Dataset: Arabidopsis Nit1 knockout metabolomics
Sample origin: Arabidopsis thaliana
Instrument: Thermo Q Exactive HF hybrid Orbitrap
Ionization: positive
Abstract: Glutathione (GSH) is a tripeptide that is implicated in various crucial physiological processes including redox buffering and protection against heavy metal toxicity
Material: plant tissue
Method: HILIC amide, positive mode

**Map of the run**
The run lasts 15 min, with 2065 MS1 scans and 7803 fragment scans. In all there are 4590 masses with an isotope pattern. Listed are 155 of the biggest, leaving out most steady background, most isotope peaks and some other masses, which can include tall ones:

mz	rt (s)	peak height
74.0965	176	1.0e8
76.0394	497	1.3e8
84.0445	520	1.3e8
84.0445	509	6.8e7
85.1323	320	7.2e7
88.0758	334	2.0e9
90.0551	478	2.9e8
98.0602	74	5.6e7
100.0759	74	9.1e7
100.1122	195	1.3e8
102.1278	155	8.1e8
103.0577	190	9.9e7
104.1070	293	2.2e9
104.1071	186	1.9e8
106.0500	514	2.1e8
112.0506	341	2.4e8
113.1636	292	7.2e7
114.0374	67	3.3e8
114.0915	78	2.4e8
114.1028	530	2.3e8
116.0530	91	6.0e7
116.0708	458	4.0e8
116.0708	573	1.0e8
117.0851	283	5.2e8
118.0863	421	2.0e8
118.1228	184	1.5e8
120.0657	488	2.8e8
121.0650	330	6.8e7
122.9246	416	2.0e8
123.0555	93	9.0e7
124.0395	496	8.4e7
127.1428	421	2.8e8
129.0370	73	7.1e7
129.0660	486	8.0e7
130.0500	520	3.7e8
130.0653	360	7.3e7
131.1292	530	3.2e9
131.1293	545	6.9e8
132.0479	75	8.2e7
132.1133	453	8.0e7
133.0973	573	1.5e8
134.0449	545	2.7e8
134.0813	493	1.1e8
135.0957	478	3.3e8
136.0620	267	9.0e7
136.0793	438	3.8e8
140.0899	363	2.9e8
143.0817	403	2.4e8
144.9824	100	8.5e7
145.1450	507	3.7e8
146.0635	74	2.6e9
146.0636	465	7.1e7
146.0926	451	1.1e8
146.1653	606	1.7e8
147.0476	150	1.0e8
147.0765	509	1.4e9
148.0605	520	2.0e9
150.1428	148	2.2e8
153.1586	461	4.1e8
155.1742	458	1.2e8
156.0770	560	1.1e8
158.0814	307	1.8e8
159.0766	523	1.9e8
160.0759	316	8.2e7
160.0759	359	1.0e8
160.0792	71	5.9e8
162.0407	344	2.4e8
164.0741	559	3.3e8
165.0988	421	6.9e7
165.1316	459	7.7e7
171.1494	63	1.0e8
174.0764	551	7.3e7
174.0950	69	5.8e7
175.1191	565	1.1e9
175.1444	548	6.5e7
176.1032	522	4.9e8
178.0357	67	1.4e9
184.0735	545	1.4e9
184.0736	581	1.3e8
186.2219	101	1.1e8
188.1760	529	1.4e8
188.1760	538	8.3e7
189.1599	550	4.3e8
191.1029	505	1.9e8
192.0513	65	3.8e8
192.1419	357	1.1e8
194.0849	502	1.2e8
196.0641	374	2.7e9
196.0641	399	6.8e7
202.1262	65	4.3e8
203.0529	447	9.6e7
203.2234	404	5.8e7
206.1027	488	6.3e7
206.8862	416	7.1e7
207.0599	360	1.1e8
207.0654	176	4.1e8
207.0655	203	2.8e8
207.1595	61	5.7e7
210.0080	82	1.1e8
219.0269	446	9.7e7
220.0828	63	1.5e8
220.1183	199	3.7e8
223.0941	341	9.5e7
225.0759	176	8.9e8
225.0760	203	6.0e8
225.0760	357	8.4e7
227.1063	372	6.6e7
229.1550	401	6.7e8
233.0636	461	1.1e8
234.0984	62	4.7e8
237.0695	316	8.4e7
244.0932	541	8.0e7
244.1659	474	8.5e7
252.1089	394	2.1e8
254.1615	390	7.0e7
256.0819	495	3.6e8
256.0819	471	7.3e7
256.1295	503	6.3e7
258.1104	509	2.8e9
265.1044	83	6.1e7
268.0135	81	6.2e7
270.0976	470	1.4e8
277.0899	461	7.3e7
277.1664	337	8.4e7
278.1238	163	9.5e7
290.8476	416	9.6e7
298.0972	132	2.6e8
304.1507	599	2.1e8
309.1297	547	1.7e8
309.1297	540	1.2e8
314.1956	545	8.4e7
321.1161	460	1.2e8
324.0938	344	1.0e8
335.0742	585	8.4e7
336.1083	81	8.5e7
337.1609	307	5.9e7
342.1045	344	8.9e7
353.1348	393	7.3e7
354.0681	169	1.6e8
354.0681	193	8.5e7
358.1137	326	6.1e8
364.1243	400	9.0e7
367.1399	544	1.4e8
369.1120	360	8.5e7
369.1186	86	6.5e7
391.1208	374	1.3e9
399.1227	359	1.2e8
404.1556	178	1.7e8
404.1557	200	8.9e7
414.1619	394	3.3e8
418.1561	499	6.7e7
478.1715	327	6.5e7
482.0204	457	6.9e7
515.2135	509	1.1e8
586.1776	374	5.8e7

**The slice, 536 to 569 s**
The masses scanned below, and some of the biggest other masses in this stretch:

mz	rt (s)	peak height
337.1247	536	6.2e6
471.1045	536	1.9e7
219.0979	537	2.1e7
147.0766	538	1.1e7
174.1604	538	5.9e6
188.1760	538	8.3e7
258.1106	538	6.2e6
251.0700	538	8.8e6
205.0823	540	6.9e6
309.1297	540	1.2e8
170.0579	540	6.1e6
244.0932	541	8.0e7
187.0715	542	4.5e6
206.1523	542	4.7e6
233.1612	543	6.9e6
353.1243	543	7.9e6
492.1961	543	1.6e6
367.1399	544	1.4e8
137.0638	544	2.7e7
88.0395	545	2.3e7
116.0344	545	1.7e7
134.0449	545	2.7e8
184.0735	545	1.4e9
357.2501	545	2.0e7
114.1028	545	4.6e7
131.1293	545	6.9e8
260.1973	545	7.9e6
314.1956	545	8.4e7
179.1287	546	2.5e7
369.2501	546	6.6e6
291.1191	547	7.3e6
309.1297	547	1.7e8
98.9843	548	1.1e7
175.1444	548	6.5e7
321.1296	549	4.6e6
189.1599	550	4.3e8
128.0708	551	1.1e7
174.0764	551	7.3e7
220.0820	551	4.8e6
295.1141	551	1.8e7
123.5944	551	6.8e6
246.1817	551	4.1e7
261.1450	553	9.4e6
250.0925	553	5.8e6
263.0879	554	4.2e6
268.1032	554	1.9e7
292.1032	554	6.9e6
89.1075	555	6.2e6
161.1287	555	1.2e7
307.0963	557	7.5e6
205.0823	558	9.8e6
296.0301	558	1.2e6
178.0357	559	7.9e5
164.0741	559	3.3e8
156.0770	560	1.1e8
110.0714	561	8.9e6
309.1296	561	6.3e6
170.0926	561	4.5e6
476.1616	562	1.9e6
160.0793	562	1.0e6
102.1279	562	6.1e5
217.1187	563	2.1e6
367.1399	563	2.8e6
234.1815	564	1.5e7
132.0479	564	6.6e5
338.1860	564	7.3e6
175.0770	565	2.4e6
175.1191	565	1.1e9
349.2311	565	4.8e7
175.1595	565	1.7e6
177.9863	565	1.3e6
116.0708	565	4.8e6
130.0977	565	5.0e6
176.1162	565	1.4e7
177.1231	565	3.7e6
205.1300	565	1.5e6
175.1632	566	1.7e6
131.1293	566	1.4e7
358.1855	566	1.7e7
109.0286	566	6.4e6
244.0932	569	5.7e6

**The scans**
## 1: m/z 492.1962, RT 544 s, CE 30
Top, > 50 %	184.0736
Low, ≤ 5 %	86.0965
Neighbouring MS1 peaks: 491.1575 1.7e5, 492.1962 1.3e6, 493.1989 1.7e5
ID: Candidate ion formulas, none certain: C21H31N3NaO9+ 0.54. If right, neutral C21H31N3O9, [M+Na]+.

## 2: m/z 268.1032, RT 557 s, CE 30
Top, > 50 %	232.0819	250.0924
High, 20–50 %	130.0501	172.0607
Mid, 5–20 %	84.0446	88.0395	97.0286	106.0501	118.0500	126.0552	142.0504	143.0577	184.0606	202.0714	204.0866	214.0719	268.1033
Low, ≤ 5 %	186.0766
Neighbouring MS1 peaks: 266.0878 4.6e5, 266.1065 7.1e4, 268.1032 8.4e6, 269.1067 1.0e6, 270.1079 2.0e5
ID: Likely formula C9H17NO8 ([M+H]+, ion C9H18NO8+).
Peak assignments: 84.0446 = C4H6NO+; 88.0395 = C3H6NO2+; 97.0286 = C5H5O2+; 106.0501 = C3H8NO3+; 118.0500 = C4H8NO3+; 126.0552 = C6H8NO2+; 130.0501 = C5H8NO3+; 142.0504 = C6H8NO3+; 172.0607 = C7H10NO4+; 184.0606 = C8H10NO4+; 186.0766 = C8H12NO4+; 202.0714 = C8H12NO5+; 204.0866 = C8H14NO5+; 214.0719 = C9H12NO5+; 232.0819 = C9H14NO6+; 250.0924 = C9H16NO7+; 268.1033 = precursor
Candidates for C9H17NO8 [M+H]+, with the chance of each: N-(1-Deoxy-1-fructosyl)serine, O=C(O)C(CO)NCC1(O)OC(CO)C(O)C1O, p=0.11; other, p=0.89

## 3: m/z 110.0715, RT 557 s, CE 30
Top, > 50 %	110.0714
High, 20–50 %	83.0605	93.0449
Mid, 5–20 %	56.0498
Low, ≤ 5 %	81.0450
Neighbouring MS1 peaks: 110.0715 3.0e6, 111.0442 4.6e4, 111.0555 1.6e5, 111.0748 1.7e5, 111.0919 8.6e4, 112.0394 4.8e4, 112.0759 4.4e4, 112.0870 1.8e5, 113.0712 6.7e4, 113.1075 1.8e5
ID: Ion formula C5H8N3+; adduct and structure open. Possibly formed in the source.
Peak assignments: 56.0498 = C3H6N+; 81.0450 = C4H5N2+; 83.0605 = C4H7N2+; 93.0449 = C5H5N2+; 110.0714 = precursor

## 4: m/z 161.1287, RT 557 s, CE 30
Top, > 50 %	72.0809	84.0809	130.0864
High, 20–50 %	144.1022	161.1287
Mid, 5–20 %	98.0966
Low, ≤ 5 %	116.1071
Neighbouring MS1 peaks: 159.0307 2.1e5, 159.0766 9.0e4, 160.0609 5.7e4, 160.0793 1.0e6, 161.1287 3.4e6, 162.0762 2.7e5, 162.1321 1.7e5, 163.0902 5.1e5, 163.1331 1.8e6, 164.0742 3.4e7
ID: [M+H]+ of C7H16N2O2. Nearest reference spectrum N-Methyllysine, CNCCCCC(N)C(=O)O; the fit is partial, so an isomer is as likely. Belongs to Organic acids and derivatives > Carboxylic acids and derivatives.
Peak assignments: 84.0809 = C5H10N+; 98.0966 = C6H12N+; 116.1071 = C6H14NO+; 130.0864 = C6H12NO2+; 144.1022 = C7H14NO2+; 161.1287 = precursor

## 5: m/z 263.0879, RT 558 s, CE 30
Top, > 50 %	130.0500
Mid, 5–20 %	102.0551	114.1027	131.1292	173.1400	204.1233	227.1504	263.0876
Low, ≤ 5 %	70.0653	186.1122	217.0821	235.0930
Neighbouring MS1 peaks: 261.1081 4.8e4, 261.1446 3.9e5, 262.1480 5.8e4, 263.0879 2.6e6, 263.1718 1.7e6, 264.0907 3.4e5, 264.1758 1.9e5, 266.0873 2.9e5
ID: Likely formula C9H14N2O7 ([M+H]+, ion C9H15N2O7+). Likely class: Carboxylic acids and derivatives.
Peak assignments: 70.0653 = C4H8N+; 102.0551 = C4H8NO2+; 130.0500 = C5H8NO3+; 263.0876 = precursor
Candidates for C9H14N2O7 [M+H]+, with the chance of each: O=CN(CCN(CC(=O)O)CC(=O)O)CC(=O)O (in silico), p=0.22; other, p=0.78

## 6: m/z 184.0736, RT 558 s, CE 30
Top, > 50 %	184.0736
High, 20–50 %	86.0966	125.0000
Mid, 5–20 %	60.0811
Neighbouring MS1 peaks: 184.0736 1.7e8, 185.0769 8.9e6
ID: Ion formula C5H15NO4P+; adduct and structure open.
Peak assignments: 60.0811 = C3H10N+; 86.0966 = C5H12N+; 125.0000 = C2H6O4P+; 184.0736 = precursor

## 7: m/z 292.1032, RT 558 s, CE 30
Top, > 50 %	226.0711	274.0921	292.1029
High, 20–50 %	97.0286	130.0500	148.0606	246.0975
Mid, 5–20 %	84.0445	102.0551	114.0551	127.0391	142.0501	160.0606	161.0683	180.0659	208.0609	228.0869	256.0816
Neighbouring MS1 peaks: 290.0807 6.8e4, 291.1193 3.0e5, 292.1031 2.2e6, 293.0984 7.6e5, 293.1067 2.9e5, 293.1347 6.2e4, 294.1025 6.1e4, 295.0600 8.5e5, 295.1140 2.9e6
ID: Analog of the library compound (O=CC(NC(CCC(=O)O)C(=O)O)C(O)C(O)C(O)CO); mass difference -18.0106, -H2O. Ion formula C11H18NO8+. Treat the relationship as a lead only.
Peak assignments: 84.0445 = C4H6NO+; 97.0286 = C5H5O2+; 102.0551 = C4H8NO2+; 114.0551 = C5H8NO2+; 127.0391 = C6H7O3+; 130.0500 = C5H8NO3+; 142.0501 = C6H8NO3+; 148.0606 = C5H10NO4+; 180.0659 = C9H10NO3+; 208.0609 = C10H10NO4+; 226.0711 = C10H12NO5+; 228.0869 = C10H14NO5+; 246.0975 = C10H16NO6+; 256.0816 = C11H14NO6+; 274.0921 = C11H16NO7+; 292.1029 = precursor

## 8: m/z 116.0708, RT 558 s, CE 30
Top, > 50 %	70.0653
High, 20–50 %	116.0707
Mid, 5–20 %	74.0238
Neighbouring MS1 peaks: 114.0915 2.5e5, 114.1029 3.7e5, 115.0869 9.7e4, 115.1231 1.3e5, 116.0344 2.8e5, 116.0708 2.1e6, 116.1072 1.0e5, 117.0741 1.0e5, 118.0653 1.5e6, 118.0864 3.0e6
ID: Ion formula C5H10NO2+; adduct and structure open. Likely class: Carboxylic acids and derivatives. Possibly formed in the source.
Peak assignments: 70.0653 = C4H8N+; 74.0238 = C2H4NO2+; 116.0707 = precursor

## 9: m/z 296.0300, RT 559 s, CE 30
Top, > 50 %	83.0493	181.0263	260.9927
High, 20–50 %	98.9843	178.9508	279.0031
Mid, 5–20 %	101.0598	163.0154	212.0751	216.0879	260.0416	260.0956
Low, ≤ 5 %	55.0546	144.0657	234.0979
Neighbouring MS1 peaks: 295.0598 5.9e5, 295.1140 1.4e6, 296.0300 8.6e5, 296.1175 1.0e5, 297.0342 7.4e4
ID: Likely formula C5H12O9P2 ([M+NH4]+, ion C5H16NO9P2+).
Peak assignments: 83.0493 = C5H7O+; 98.9843 = H4O4P+; 101.0598 = C5H9O2+; 178.9508 = H5O7P2+; 260.9927 = C5H11O8P2+; 279.0031 = C5H13O9P2+
Candidates for C5H12O9P2 [M+NH4]+, with the chance of each: 3-Methyl-1,2,3,4-tetrahydroxybutane-1,3-cyclic bisphosphate, CC1(CO)OP(=O)(O)OP(=O)(O)OCC1O, p=0.42; O=P(O)(O)OP(=O)(O)OCC1OCCC1O, p=0.23; other, p=0.35

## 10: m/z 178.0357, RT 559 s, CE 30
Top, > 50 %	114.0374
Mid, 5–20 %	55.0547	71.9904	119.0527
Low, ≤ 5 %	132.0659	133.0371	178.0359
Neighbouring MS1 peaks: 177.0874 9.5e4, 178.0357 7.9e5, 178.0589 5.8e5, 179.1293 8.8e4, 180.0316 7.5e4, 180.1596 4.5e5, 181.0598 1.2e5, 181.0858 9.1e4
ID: [M+H]+ of C6H11NOS2: sulforaphane, C[S+]([O-])CCCCN=C=S, or an isomer much like it. Likely class: Sulfoxides.
Peak assignments: 55.0547 = C4H7+; 71.9904 = C2H2NS+; 114.0374 = C5H8NS+; 119.0527 = C5H11OS+; 178.0359 = precursor
Candidates for C6H11NOS2 [M+H]+, with the chance of each: sulforaphane, C[S+]([O-])CCCCN=C=S, p=0.46; other, p=0.54

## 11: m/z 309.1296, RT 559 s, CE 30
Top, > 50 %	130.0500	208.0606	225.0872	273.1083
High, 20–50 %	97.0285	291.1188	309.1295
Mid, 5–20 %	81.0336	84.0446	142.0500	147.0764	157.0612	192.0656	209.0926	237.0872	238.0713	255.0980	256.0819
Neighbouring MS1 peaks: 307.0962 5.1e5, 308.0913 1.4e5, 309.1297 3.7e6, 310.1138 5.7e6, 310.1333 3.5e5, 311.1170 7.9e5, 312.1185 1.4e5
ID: Likely formula C11H20N2O8 ([M+H]+, ion C11H21N2O8+). Likely class: Carboxylic acids and derivatives.
Peak assignments: 81.0336 = C5H5O+; 84.0446 = C4H6NO+; 97.0285 = C5H5O2+; 130.0500 = C5H8NO3+; 142.0500 = C6H8NO3+; 147.0764 = C5H11N2O3+; 157.0612 = C6H9N2O3+; 192.0656 = C10H10NO3+; 208.0606 = C10H10NO4+; 209.0926 = C10H13N2O3+; 225.0872 = C10H13N2O4+; 237.0872 = C11H13N2O4+; 238.0713 = C11H12NO5+; 255.0980 = C11H15N2O5+; 256.0819 = C11H14NO6+; 273.1083 = C11H17N2O6+; 291.1188 = C11H19N2O7+; 309.1295 = precursor
Candidates for C11H20N2O8 [M+H]+, with the chance of each: NC(=O)CCC(NCC(=O)C(O)C(O)C(O)CO)C(=O)O, p=0.45; NC(=O)CCC(NC(C=O)C(O)C(O)C(O)CO)C(=O)O (in silico), p=0.03; other, p=0.52

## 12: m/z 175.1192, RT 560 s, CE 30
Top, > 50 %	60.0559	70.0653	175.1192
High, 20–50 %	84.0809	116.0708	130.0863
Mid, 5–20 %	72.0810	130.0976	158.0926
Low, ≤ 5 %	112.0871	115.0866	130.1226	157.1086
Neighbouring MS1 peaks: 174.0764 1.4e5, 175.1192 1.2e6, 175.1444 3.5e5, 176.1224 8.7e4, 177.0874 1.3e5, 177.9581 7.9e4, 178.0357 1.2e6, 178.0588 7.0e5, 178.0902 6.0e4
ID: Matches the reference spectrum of Arginine. Formula C6H14N4O2, ion [M+H]+, structure NC(N)=NCCCC(N)C(=O)O. Isomers are not excluded. Class: Organic acids and derivatives > Carboxylic acids and derivatives.
Peak assignments: 70.0653 = C4H8N+; 72.0810 = C4H10N+; 112.0871 = C5H10N3+; 115.0866 = C5H11N2O+; 116.0708 = C5H10NO2+ from *CCCC(N)C(=O)O; 130.0976 = C5H12N3O+; 157.1086 = C6H13N4O+; 158.0926 = C6H12N3O2+; 175.1192 = precursor

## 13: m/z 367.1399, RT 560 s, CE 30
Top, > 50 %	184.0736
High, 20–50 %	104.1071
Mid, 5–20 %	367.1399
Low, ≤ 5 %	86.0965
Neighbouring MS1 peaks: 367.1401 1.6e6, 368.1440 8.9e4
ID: Ion formula C10H29N2O8P2+; adduct and structure open. This ion alone may not settle the call.
Peak assignments: 86.0965 = C5H12N+; 104.1071 = C5H14NO+; 184.0736 = C5H15NO4P+; 367.1399 = precursor

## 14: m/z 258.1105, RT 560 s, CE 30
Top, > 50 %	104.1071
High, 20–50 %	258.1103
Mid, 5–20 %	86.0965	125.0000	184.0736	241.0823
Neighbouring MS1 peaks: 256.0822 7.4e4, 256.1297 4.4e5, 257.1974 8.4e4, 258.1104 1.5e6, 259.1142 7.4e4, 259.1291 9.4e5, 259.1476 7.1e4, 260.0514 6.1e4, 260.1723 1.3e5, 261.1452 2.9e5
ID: C8H21NO6P, seen as [M]+. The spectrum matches Glycero-3-phosphocholine, C[N+](C)(C)CCOP(=O)(O)OCC(O)CO (MSI level 2). Belongs to Lipids and lipid-like molecules / Glycerophospholipids.
Peak assignments: 86.0965 = C5H12N+; 104.1071 = C5H14NO+; 125.0000 = C2H6O4P+; 184.0736 = C5H15NO4P+; 258.1103 = precursor

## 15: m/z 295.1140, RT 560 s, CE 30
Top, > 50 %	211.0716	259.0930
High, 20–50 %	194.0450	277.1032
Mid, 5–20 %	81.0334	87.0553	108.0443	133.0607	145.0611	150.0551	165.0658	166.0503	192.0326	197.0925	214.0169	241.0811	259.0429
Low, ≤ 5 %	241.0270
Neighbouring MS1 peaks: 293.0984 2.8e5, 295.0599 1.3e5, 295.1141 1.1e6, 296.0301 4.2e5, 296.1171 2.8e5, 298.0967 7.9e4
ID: Likely formula C10H18N2O8 ([M+H]+, ion C10H19N2O8+). Likely class: Carboxylic acids and derivatives.
Peak assignments: 81.0334 = C5H5O+; 87.0553 = C3H7N2O+; 108.0443 = C6H6NO+; 133.0607 = C4H9N2O3+; 145.0611 = C5H9N2O3+; 150.0551 = C8H8NO2+; 165.0658 = C8H9N2O2+; 166.0503 = C8H8NO3+; 194.0450 = C9H8NO4+; 197.0925 = C9H13N2O3+; 211.0716 = C9H11N2O4+; 259.0930 = C10H15N2O6+; 277.1032 = C10H17N2O7+
Candidates for C10H18N2O8 [M+H]+, with the chance of each: Fructose-asparagine, NC(=O)CC(NCC(=O)C(O)C(O)C(O)CO)C(=O)O, p=0.31; NC(=O)CC(NCC1(O)OCC(O)C(O)C1O)C(=O)O, p=0.04; NC(=O)CC(NC(C=O)C(O)C(O)C(O)CO)C(=O)O (in silico), p=0.04; other, p=0.61

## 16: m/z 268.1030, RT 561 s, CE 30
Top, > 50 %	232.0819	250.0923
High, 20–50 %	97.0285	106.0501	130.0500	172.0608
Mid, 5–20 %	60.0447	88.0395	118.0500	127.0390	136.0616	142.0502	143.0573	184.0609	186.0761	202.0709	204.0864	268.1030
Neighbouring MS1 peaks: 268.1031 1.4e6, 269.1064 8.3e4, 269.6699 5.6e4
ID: Likely formula C9H17NO8 ([M+H]+, ion C9H18NO8+).
Peak assignments: 60.0447 = C2H6NO+; 88.0395 = C3H6NO2+; 97.0285 = C5H5O2+; 106.0501 = C3H8NO3+; 118.0500 = C4H8NO3+; 127.0390 = C6H7O3+; 130.0500 = C5H8NO3+; 142.0502 = C6H8NO3+; 172.0608 = C7H10NO4+; 184.0609 = C8H10NO4+; 186.0761 = C8H12NO4+; 202.0709 = C8H12NO5+; 204.0864 = C8H14NO5+; 232.0819 = C9H14NO6+; 250.0923 = C9H16NO7+; 268.1030 = precursor
Candidates for C9H17NO8 [M+H]+, with the chance of each: N-(1-Deoxy-1-fructosyl)serine, O=C(O)C(CO)NCC1(O)OC(CO)C(O)C1O, p=0.11; other, p=0.89

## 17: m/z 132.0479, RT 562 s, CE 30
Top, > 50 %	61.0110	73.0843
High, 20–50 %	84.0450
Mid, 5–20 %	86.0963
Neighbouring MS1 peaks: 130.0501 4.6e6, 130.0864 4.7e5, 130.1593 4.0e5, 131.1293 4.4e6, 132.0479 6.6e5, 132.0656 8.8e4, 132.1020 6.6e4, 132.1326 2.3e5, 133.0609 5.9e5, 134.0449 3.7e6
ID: Likely formula C5H9NOS ([M+H]+, ion C5H10NOS+).
Peak assignments: 61.0110 = C2H5S+; 84.0450 = C4H6NO+
Candidates for C5H11NO2S [M+H-H2O]+, with the chance of each: Methionine, CSCCC(N)C(=O)O, p=0.16; other, p=0.84

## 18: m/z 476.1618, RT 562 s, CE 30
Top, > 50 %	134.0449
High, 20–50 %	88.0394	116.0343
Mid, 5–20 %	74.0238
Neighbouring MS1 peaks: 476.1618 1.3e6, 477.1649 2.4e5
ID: Fragments with one fitting formula: 116.0343 C4H6NO3+, 88.0394 C3H6NO2+, 74.0238 C2H4NO2+.

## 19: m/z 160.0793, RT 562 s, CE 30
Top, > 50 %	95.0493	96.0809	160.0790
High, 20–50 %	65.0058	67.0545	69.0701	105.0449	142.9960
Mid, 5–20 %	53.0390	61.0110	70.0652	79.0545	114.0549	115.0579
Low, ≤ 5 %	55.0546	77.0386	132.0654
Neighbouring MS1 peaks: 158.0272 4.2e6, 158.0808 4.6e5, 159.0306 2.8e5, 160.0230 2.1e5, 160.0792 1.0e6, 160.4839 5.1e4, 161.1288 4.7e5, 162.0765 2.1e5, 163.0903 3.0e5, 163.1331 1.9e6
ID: Tentatively 6-methylsulfinylhexanenitrile, C[S+]([O-])CCCCCC#N (C7H13NOS, [M+H]+).
Peak assignments: 53.0390 = C4H5+; 61.0110 = C2H5S+; 65.0058 = CH5OS+; 67.0545 = C5H7+; 69.0701 = C5H9+; 70.0652 = C4H8N+; 77.0386 = C6H5+; 79.0545 = C6H7+; 95.0493 = C6H7O+; 96.0809 = C6H10N+; 115.0579 = C6H11S+; 160.0790 = precursor
Candidates for C7H13NOS [M+H]+, with the chance of each: 6-methylsulfinylhexanenitrile, C[S+]([O-])CCCCCC#N, p=0.52; 6-(methylthio)hexanenitrile oxide, CSCCCCCC#[N+][O-], p=0.07; other, p=0.41

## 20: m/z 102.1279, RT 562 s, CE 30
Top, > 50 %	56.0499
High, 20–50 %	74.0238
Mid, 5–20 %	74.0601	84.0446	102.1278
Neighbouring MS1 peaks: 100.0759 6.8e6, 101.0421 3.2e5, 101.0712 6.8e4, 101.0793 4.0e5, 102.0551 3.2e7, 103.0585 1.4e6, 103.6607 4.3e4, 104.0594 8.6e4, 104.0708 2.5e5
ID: Ion formula C6H16N+; adduct and structure open. The spectrum may be mixed.

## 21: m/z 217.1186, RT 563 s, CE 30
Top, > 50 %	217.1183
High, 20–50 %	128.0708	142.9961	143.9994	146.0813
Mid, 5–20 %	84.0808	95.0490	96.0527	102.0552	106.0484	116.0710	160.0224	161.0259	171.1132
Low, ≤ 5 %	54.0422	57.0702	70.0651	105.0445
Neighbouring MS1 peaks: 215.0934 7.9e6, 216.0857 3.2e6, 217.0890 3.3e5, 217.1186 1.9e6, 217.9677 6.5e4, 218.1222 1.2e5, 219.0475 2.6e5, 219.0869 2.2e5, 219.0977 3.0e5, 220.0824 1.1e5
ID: Likely formula C9H16N2O4 ([M+H]+, ion C9H17N2O4+). Likely class: Carboxylic acids and derivatives.
Peak assignments: 57.0702 = C4H9+; 70.0651 = C4H8N+; 84.0808 = C5H10N+; 95.0490 = C6H7O+; 102.0552 = C4H8NO2+; 105.0445 = C6H5N2+; 116.0710 = C5H10NO2+; 128.0708 = C6H10NO2+; 146.0813 = C6H12NO3+; 171.1132 = C8H15N2O2+; 217.1183 = precursor
Candidates for C9H16N2O4 [M+H]+, with the chance of each: 1-(3-amino-3-carboxypropyl)pyrrolidine-2-carboxylic acid, NC(CCN1CCCC1C(=O)O)C(=O)O, p=0.18; other, p=0.82

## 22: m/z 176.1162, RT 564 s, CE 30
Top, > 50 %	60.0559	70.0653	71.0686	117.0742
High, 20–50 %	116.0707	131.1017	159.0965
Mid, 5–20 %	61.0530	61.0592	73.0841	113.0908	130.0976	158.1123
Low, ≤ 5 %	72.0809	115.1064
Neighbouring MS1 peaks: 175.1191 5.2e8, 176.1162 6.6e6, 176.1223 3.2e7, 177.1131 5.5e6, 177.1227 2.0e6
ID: Fragments with one fitting formula: 130.0976 C5H12N3O+, 116.0707 C5H10NO2+, 70.0653 C4H8N+. Possible markers: 70.0653 (proline immonium). The spectrum may be mixed.

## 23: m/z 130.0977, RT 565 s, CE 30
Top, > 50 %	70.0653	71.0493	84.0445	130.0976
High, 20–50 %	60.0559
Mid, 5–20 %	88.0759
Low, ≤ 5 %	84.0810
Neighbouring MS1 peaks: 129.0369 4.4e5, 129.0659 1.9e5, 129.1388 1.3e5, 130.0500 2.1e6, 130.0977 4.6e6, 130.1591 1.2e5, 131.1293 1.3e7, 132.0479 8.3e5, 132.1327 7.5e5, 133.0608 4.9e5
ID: Appears at about the same time as scan 12, whose fragments include this mass, so it may be a piece formed before the scan. From this scan alone: Ion formula C5H12N3O+; adduct and structure open. This scan alone may not settle the call.
Peak assignments: 70.0653 = C4H8N+; 71.0493 = C4H7O+; 84.0445 = C4H6NO+; 88.0759 = C4H10NO+; 130.0976 = precursor

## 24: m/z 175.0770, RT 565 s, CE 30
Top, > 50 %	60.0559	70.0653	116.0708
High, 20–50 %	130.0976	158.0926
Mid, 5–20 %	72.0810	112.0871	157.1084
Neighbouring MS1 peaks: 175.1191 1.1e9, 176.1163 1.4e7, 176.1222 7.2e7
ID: Fragments with one fitting formula: 130.0976 C5H12N3O+, 112.0871 C5H10N3+. The spectrum may be mixed.

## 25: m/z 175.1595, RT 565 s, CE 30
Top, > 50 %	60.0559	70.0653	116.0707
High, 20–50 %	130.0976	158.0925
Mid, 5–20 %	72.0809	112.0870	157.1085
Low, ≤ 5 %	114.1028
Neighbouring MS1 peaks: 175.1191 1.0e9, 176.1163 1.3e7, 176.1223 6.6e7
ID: No annotation. The spectrum may be mixed.

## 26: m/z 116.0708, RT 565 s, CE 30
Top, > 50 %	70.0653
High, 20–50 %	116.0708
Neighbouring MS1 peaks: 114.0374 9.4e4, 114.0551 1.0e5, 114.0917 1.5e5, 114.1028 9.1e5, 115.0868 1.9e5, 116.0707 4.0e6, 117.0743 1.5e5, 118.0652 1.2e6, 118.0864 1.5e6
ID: Likely formula C5H9NO2 ([M+H]+, ion C5H10NO2+). Likely class: Carboxylic acids and derivatives. This scan alone may not settle the call.
Peak assignments: 70.0653 = C4H8N+; 116.0708 = precursor
Candidates for C5H9NO2 [M+H]+, with the chance of each: Proline, O=C(O)C1CCCN1, p=0.32; Allylglycine, C=CCC(N)C(=O)O, p=0.06; other, p=0.62

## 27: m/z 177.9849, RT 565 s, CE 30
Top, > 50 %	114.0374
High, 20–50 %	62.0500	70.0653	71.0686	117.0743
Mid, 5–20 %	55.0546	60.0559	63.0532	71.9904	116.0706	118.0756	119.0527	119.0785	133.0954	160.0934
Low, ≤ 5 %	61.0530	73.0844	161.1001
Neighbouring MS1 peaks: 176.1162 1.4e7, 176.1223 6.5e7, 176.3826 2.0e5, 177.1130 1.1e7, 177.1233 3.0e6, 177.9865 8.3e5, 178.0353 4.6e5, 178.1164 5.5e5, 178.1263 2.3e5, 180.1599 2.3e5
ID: No confident match or formula. The spectrum may be mixed.

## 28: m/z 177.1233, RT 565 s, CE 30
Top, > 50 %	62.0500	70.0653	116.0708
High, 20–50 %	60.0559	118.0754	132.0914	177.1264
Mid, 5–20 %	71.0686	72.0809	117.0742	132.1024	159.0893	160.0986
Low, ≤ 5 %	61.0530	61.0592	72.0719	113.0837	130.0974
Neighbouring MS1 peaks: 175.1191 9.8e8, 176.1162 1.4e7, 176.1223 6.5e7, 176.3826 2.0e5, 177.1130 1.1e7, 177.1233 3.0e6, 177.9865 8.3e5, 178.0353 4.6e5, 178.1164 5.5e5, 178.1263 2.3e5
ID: Fragments with one fitting formula: 132.1024 C6H14NO2+, 116.0708 C5H10NO2+, 72.0809 C4H10N+, 70.0653 C4H8N+. Possible markers: 70.0653 (proline immonium). The spectrum may be mixed.

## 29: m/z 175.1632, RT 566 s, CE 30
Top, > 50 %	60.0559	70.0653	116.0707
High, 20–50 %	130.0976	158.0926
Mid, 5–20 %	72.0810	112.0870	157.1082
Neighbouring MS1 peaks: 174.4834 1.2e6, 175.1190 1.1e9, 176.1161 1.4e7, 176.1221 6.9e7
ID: Unassigned. The spectrum may be mixed.

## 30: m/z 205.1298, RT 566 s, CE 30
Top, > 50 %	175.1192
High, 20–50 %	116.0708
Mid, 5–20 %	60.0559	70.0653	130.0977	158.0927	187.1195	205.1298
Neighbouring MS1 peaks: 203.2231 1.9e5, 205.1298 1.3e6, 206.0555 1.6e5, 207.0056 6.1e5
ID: Tentatively NC(N)=NCCCC(NCO)C(=O)O (C7H16N4O3, [M+H]+). Likely class: Carboxylic acids and derivatives.
Peak assignments: 70.0653 = C4H8N+; 116.0708 = C5H10NO2+; 130.0977 = C5H12N3O+; 158.0927 = C6H12N3O2+; 175.1192 = C6H15N4O2+; 187.1195 = C7H15N4O2+; 205.1298 = precursor
Candidates for C7H16N4O3 [M+H]+, with the chance of each: NC(N)=NCCCC(NCO)C(=O)O, p=0.68; NC(=NCO)NCCCC(N)C(=O)O, p=0.06; other, p=0.26

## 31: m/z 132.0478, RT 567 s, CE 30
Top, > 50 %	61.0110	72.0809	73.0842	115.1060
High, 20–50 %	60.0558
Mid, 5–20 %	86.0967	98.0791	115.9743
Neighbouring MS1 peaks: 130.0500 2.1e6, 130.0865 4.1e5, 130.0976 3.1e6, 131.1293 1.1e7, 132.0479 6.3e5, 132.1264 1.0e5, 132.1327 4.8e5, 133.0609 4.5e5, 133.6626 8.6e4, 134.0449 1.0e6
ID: Best ion formula, uncertain: C5H10NOS+.

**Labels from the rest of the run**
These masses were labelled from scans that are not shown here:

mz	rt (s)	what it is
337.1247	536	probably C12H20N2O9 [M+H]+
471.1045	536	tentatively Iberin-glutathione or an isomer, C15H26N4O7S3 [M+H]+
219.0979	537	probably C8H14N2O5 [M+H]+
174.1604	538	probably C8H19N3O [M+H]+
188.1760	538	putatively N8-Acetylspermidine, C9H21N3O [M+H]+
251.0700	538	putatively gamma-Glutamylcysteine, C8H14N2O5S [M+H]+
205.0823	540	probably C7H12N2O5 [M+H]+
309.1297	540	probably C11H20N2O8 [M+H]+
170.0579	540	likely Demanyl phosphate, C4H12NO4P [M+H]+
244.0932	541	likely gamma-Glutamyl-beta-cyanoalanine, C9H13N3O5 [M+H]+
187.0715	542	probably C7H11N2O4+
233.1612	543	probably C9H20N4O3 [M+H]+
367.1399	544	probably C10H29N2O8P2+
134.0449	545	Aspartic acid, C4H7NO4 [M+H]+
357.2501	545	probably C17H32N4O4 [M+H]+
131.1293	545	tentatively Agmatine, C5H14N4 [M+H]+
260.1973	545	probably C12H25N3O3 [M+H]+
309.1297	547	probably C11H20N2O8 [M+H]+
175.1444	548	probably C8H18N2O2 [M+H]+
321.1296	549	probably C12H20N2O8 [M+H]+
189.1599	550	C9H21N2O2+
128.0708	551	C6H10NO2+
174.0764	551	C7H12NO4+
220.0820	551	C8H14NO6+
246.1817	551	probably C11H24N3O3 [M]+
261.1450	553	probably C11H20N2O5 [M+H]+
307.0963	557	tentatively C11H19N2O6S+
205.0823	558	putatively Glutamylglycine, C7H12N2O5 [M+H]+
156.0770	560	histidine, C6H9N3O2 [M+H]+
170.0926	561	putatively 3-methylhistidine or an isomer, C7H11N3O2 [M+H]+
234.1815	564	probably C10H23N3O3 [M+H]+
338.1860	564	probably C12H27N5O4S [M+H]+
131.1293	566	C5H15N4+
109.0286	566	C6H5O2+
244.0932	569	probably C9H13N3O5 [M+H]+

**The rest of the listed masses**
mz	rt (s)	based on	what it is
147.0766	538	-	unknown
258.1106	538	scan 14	putatively Glycero-3-phosphocholine, C8H21NO6P [M]+
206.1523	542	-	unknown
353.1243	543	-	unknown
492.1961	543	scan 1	unknown
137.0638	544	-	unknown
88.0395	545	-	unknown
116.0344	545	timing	probably [M+H-H2O]+ of the molecule that gives 134.0449 (Aspartic acid)
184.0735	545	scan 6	C5H15NO4P+
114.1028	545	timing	probably [M+H-NH3]+ of the molecule that gives 131.1293 (tentatively Agmatine)
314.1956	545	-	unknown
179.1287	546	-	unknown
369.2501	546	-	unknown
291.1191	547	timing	probably [M+H-H2O]+ of the molecule that gives 309.1297 (C11H20N2O8)
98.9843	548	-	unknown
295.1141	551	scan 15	probably C10H18N2O8 [M+H]+
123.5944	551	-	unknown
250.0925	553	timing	probably [M+H-H2O]+ of the molecule that gives 268.1032 (C9H17NO8)
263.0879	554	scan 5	probably C9H14N2O7 [M+H]+
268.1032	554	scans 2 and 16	probably C9H17NO8 [M+H]+
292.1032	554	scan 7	C11H18NO8+
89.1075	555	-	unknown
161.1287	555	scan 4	tentatively N-Methyllysine or an isomer, C7H16N2O2 [M+H]+
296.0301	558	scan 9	probably C5H12O9P2 [M+NH4]+
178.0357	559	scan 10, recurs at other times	sulforaphane or an isomer, C6H11NOS2 [M+H]+ (perhaps background, or a peak's tail)
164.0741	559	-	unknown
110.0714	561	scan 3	C5H8N3+
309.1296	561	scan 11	probably C11H20N2O8 [M+H]+
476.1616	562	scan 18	unknown
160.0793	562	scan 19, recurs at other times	tentatively 6-methylsulfinylhexanenitrile, C7H13NOS [M+H]+ (perhaps background, or a peak's tail)
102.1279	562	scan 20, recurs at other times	probably C6H16N+ (the spectrum may be mixed) (perhaps background, or a peak's tail)
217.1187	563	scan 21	probably C9H16N2O4 [M+H]+
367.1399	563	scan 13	probably C10H29N2O8P2+
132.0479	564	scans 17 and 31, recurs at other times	probably C5H9NOS [M+H]+ (perhaps background, or a peak's tail)
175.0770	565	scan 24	unknown
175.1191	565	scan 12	putatively Arginine, C6H14N4O2 [M+H]+
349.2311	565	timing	probably [2M+H]+ of the molecule that gives 175.1191 (putatively Arginine)
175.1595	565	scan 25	unknown
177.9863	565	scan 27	unknown
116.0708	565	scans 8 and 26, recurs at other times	probably C5H9NO2 [M+H]+ (perhaps background, or a peak's tail)
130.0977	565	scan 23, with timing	C5H12N3O+, probably an in-source fragment of the molecule that gives 175.1191 (putatively Arginine)
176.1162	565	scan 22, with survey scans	probably an isotope peak of 175.1191
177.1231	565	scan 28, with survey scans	probably an isotope peak of 175.1191
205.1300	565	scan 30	tentatively NC(N)=NCCCC(NCO)C(=O)O, C7H16N4O3 [M+H]+
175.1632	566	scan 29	unknown
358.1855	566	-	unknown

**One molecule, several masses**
- At 545 s, 2 masses probably come from one molecule, Aspartic acid (C4H7NO4): 134.0449 [M+H]+ and 116.0344 [M+H-H2O]+.
- At 545 s, 2 masses probably come from one molecule, tentatively Agmatine (C5H14N4): 131.1293 [M+H]+ and 114.1028 [M+H-NH3]+.
- At 547 s, 2 masses probably come from one molecule, C11H20N2O8: 309.1297 [M+H]+ and 291.1191 [M+H-H2O]+.
- At 554 s, 2 masses probably come from one molecule, C9H17NO8: 268.1032 [M+H]+ and 250.0925 [M+H-H2O]+.
- At 565 s, 3 masses probably come from one molecule, putatively Arginine (C6H14N4O2): 175.1191 [M+H]+, 349.2311 [2M+H]+ and 130.0977 fragment.